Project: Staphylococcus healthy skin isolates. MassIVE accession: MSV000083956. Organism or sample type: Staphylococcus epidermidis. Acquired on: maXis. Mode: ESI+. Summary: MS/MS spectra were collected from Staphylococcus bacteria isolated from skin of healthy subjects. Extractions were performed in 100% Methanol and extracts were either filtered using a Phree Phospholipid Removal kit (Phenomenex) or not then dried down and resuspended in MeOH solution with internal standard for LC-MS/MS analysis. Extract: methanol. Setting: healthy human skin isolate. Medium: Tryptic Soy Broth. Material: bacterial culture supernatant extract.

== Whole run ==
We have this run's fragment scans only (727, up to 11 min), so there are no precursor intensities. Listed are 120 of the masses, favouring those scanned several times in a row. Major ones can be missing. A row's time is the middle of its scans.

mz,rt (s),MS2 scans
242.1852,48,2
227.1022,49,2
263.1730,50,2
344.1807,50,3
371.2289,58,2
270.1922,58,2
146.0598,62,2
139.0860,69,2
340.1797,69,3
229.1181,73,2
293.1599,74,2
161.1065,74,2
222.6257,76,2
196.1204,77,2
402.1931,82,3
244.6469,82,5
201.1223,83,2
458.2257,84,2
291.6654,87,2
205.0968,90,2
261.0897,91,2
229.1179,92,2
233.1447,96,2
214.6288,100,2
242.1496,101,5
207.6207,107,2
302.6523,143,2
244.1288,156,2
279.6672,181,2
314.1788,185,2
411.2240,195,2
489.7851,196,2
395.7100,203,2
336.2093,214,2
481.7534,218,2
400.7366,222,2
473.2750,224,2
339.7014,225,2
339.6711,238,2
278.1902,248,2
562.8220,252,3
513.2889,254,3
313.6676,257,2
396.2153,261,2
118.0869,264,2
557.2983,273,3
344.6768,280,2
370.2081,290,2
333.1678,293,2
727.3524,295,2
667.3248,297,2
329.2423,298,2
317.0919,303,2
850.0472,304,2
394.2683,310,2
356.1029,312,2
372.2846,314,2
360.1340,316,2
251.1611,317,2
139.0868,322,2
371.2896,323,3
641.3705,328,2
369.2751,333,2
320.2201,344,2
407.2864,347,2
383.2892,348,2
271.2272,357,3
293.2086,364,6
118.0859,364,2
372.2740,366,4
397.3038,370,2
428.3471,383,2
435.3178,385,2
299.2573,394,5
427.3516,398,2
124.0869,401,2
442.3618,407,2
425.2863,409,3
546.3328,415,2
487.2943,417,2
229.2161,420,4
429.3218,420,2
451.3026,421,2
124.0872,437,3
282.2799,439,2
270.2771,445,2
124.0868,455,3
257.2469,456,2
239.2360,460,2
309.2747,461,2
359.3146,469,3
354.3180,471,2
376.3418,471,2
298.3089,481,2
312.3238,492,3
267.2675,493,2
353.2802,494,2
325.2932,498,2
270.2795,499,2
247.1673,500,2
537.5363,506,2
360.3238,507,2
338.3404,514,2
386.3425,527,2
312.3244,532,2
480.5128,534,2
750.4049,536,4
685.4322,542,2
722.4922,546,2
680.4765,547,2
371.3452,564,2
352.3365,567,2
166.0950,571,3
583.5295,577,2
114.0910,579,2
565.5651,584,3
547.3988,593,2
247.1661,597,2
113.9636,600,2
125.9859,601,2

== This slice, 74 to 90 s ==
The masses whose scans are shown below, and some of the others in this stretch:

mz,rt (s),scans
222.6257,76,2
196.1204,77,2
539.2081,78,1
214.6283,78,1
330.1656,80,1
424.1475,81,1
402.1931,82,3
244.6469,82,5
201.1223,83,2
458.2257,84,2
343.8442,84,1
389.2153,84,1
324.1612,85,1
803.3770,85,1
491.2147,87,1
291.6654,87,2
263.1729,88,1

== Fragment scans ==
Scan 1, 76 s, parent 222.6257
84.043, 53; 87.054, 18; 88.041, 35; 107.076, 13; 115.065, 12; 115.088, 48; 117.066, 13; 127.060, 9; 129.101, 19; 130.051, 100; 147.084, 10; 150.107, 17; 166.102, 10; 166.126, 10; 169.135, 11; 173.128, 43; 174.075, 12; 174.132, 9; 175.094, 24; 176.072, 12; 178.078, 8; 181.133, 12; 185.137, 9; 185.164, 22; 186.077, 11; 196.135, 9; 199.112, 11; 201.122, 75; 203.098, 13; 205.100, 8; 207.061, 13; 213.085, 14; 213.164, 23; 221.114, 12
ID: Not annotated.

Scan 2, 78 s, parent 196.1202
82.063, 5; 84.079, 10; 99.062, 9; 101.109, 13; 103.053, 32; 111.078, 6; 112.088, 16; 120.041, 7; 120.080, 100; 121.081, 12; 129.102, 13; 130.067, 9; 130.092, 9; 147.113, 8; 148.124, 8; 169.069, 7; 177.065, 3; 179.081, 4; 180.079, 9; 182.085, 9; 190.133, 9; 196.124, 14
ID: Small ions: 101.109 C5H13N2+.

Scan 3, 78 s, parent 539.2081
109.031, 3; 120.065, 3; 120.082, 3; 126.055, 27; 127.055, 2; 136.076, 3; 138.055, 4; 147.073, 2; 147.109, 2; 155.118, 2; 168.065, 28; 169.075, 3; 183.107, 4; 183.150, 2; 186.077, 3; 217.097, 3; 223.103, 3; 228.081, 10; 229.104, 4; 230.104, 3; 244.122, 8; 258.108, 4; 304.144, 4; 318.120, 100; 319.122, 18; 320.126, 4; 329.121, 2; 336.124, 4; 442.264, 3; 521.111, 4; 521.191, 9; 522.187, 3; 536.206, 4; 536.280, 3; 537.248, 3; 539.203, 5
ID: Likely formula C21H34N2O14 ([M+H]+, ion C21H35N2O14+). Confidence 0.93. Likely class: Organooxygen compounds.
Ranked candidates for C21H34N2O14 [M+H]+:
  CC(=O)NC1C(O)OC(CO)C(OC2OC(COC(C)=O)C(O)C(OC(C)C(=O)O)C2NC(C)=O)C1O (in silico): 0.06
  (DAG)(NAM)-None, CC(=O)NC1C(OC2C(CO)OC(O)C(NC(C)=O)C2OC(C)C(=O)O)OC(COC(C)=O)C(O)C1O: 0.04
  (NAG)(DAM)-None, CC(=O)NC1C(OC2C(COC(C)=O)OC(O)C(NC(C)=O)C2OC(C)C(=O)O)OC(CO)C(O)C1O: 0.04
  something else: 0.86
Annotated peaks:
  539.203 = C21H35N2O14+ (precursor)
  521.191 = C21H33N2O13+
  318.120 = C13H20NO8+
  228.081 = C17H10N+
  168.065 = C8H10NO3+
  138.055 = C7H8NO2+
  126.055 = C6H8NO2+

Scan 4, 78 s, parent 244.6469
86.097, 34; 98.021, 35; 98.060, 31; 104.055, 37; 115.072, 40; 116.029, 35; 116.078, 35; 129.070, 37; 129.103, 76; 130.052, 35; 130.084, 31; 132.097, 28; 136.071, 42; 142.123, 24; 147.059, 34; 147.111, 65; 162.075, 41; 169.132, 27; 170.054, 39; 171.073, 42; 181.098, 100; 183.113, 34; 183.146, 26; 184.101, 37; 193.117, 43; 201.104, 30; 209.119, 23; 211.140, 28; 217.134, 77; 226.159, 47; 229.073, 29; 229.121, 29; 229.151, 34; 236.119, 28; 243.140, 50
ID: No confident match or formula.

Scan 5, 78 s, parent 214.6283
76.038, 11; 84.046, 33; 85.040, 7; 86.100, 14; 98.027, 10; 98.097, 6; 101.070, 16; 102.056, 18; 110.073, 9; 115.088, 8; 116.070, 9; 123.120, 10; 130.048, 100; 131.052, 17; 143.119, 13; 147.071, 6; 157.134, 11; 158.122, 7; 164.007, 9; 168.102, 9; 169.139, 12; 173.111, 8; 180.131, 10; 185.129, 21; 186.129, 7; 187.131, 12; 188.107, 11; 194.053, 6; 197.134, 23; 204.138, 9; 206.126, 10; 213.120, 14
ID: No annotation.

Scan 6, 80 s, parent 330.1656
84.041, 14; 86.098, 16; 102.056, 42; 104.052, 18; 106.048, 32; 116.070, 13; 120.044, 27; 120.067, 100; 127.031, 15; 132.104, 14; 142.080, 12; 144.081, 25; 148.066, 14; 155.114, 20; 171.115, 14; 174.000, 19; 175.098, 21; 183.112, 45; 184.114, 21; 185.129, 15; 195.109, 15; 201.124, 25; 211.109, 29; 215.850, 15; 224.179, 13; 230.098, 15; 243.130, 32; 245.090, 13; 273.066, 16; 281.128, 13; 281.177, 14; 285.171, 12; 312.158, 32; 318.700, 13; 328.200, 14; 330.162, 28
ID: Ion formula probably C14H24N3O6+. This scan alone may not settle the call. Confidence 0.72.
Annotated peaks:
  330.162 = C14H24N3O6+ (precursor)
  312.158 = C14H22N3O5+
  245.090 = C13H13N2O3+
  211.109 = C10H15N2O3+
  201.124 = C9H17N2O3+
  185.129 = C9H17N2O2+
  183.112 = C9H15N2O2+
  175.098 = C8H15O4+
  171.115 = C13H15+
  144.081 = C10H10N+
  120.067 = C4H10NO3+
  120.044 = C7H6NO+
  116.070 = C5H10NO2+
  106.048 = C3H8NO3+
  102.056 = C4H8NO2+
  86.098 = C5H12N+

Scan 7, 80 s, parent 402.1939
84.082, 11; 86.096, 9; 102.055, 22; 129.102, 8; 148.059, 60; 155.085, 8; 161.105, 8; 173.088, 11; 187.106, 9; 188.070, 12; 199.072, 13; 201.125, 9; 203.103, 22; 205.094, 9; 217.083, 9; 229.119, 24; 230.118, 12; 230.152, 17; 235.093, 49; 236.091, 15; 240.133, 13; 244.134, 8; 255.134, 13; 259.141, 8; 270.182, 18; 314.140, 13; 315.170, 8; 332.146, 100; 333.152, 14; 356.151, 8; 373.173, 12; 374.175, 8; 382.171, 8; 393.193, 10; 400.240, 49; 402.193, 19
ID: Small ions: 102.055 C4H8NO2+, 86.096 C5H12N+, 84.082 C5H10N+.

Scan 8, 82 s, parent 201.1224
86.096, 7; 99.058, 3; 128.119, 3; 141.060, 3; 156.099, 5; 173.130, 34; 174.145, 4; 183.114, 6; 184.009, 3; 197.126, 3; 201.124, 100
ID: Likely formula C9H16N2O3 ([M+H]+, ion C9H17N2O3+). Confidence 0.88. Likely class: Carboxylic acids and derivatives. This scan alone may not settle the call.
Annotated peaks:
  201.124 = C9H17N2O3+ (precursor)
  183.114 = C9H15N2O2+
  173.130 = C8H17N2O2+
  86.096 = C5H12N+

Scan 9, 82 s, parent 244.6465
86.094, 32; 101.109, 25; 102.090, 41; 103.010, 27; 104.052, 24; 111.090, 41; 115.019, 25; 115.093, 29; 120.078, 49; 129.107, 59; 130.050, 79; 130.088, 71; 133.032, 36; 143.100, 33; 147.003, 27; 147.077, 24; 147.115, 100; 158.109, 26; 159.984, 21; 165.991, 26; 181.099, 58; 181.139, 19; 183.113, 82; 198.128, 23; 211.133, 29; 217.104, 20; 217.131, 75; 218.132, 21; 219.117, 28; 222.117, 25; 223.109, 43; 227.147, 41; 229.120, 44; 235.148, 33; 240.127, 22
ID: No annotation.

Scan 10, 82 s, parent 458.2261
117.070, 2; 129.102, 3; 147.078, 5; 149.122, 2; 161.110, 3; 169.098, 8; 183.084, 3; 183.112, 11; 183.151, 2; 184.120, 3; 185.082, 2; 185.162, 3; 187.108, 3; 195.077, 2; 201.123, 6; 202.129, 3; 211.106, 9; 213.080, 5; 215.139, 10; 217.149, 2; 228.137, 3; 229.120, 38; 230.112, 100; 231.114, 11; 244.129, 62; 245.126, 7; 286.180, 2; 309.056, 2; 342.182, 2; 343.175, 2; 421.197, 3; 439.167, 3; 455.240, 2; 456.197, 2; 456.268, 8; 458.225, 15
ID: Likely formula C19H31N5O8 ([M+H]+, ion C19H32N5O8+). Confidence 0.76.
Ranked candidates for C19H31N5O8 [M+H]+:
  CC(C)C(NC(=O)C(N)CCC(=O)O)C(=O)N1CCCC1C(=O)NC(CC(N)=O)C(=O)O (in silico): 0.16
  something else: 0.84
Annotated peaks:
  458.225 = C19H32N5O8+ (precursor)
  244.129 = C10H18N3O4+
  230.112 = C9H16N3O4+
  215.139 = C10H19N2O3+
  201.123 = C9H17N2O3+
  183.112 = C9H15N2O2+
  169.098 = C8H13N2O2+

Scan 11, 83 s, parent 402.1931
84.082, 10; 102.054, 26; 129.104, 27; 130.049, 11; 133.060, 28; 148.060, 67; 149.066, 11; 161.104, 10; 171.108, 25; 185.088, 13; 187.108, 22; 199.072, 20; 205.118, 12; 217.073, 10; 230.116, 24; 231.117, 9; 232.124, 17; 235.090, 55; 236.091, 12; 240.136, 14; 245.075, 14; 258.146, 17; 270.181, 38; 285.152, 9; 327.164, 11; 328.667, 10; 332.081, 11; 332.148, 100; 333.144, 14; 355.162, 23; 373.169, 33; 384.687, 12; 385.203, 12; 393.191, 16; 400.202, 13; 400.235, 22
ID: Losses from the precursor: C2H5NO2 to 327.164. Small ions: 129.104 C6H13N2O+, 102.054 C4H8NO2+, 84.082 C5H10N+.

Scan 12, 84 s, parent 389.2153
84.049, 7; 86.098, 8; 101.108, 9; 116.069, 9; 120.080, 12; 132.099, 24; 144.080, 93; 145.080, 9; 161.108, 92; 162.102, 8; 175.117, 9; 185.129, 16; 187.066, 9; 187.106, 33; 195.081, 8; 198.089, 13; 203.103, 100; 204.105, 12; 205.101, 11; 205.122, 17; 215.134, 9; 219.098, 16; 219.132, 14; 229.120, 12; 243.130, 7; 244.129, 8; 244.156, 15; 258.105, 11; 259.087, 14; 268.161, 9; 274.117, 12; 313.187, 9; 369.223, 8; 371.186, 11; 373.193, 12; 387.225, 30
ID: Small ions: 116.069 C5H10NO2+, 101.108 C5H13N2+, 86.098 C5H12N+.

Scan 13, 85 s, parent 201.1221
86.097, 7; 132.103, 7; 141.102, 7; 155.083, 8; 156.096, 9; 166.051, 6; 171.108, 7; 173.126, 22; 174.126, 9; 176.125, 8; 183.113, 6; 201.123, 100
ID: Ion formula probably C9H17N2O3+.

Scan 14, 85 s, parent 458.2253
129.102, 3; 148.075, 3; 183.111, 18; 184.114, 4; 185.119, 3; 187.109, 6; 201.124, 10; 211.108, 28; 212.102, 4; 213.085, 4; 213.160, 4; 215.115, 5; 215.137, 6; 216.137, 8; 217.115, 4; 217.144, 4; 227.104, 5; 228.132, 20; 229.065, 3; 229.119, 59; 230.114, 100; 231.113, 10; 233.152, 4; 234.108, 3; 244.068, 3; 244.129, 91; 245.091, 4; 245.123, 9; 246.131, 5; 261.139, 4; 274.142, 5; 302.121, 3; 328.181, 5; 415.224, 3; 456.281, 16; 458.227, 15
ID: Likely formula C19H31N5O8 ([M+H]+, ion C19H32N5O8+). Confidence 0.76.
Ranked candidates for C19H31N5O8 [M+H]+:
  CC(C)C(NC(=O)C(N)CCC(=O)O)C(=O)N1CCCC1C(=O)NC(CC(N)=O)C(=O)O (in silico): 0.16
  something else: 0.84
Annotated peaks:
  458.227 = C19H32N5O8+ (precursor)
  328.181 = C10H26N5O7+
  245.123 = C9H17N4O4+
  245.091 = C13H13N2O3+
  244.129 = C10H18N3O4+
  231.113 = C13H15N2O2+
  230.114 = C9H16N3O4+
  229.119 = C10H17N2O4+
  216.137 = C14H18NO+
  215.137 = C10H19N2O3+
  211.108 = C10H15N2O3+
  201.124 = C9H17N2O3+
  187.109 = C8H15N2O3+

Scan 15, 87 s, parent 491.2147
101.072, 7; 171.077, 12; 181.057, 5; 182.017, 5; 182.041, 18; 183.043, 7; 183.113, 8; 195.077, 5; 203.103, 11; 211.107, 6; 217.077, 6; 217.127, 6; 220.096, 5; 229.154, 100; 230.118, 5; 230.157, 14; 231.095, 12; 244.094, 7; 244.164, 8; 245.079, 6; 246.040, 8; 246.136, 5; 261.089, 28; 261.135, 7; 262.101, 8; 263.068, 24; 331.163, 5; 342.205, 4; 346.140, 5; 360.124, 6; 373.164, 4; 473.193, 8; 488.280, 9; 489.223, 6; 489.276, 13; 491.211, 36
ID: Likely formula C20H34N4O8S ([M+H]+, ion C20H35N4O8S+). Confidence 0.83. Likely class: Polypeptides. This scan alone may not settle the call.
Annotated peaks:
  491.211 = C20H35N4O8S+ (precursor)
  244.164 = C11H22N3O3+
  229.154 = C11H21N2O3+
  220.096 = C12H14NO3+
  211.107 = C10H15N2O3+
  203.103 = C8H15N2O4+
  195.077 = C9H11N2O3+
  183.113 = C9H15N2O2+
  182.041 = C3H8N3O6+
  171.077 = C7H11N2O3+
  101.072 = C4H9N2O+

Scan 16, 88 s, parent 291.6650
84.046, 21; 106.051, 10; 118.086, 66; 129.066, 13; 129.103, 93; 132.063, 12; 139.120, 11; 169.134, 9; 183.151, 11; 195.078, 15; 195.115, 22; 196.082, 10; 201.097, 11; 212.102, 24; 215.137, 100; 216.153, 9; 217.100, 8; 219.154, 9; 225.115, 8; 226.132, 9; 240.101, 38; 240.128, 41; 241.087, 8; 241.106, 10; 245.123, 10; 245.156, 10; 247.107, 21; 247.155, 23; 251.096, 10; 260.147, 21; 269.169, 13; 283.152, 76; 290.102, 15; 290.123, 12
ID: Small ions: 84.046 C4H6NO+.

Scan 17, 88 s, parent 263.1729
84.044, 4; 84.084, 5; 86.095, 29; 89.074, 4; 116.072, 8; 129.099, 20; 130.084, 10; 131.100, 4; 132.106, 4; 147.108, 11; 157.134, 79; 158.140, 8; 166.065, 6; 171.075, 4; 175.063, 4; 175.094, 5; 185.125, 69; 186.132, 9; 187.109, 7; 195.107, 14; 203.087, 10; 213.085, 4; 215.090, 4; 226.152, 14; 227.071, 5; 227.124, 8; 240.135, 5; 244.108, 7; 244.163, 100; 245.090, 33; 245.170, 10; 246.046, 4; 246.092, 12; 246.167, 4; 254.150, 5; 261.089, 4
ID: Losses from the precursor: C6H6 to 185.125. Small ions: 116.072 C5H10NO2+, 86.095 C5H12N+.

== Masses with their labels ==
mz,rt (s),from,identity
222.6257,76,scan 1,unlabelled
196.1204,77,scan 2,unlabelled
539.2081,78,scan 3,probably C21H34N2O14 [M+H]+
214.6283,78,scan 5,unlabelled
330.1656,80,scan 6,tentatively C14H24N3O6+
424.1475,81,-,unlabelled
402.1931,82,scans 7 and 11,unlabelled
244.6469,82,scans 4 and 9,unlabelled
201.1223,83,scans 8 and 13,probably C9H16N2O3 [M+H]+
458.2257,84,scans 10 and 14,probably C19H31N5O8 [M+H]+
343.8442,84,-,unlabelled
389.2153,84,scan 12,unlabelled
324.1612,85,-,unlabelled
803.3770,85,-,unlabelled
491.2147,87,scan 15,probably C20H34N4O8S [M+H]+
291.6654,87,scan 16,unlabelled
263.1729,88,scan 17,unlabelled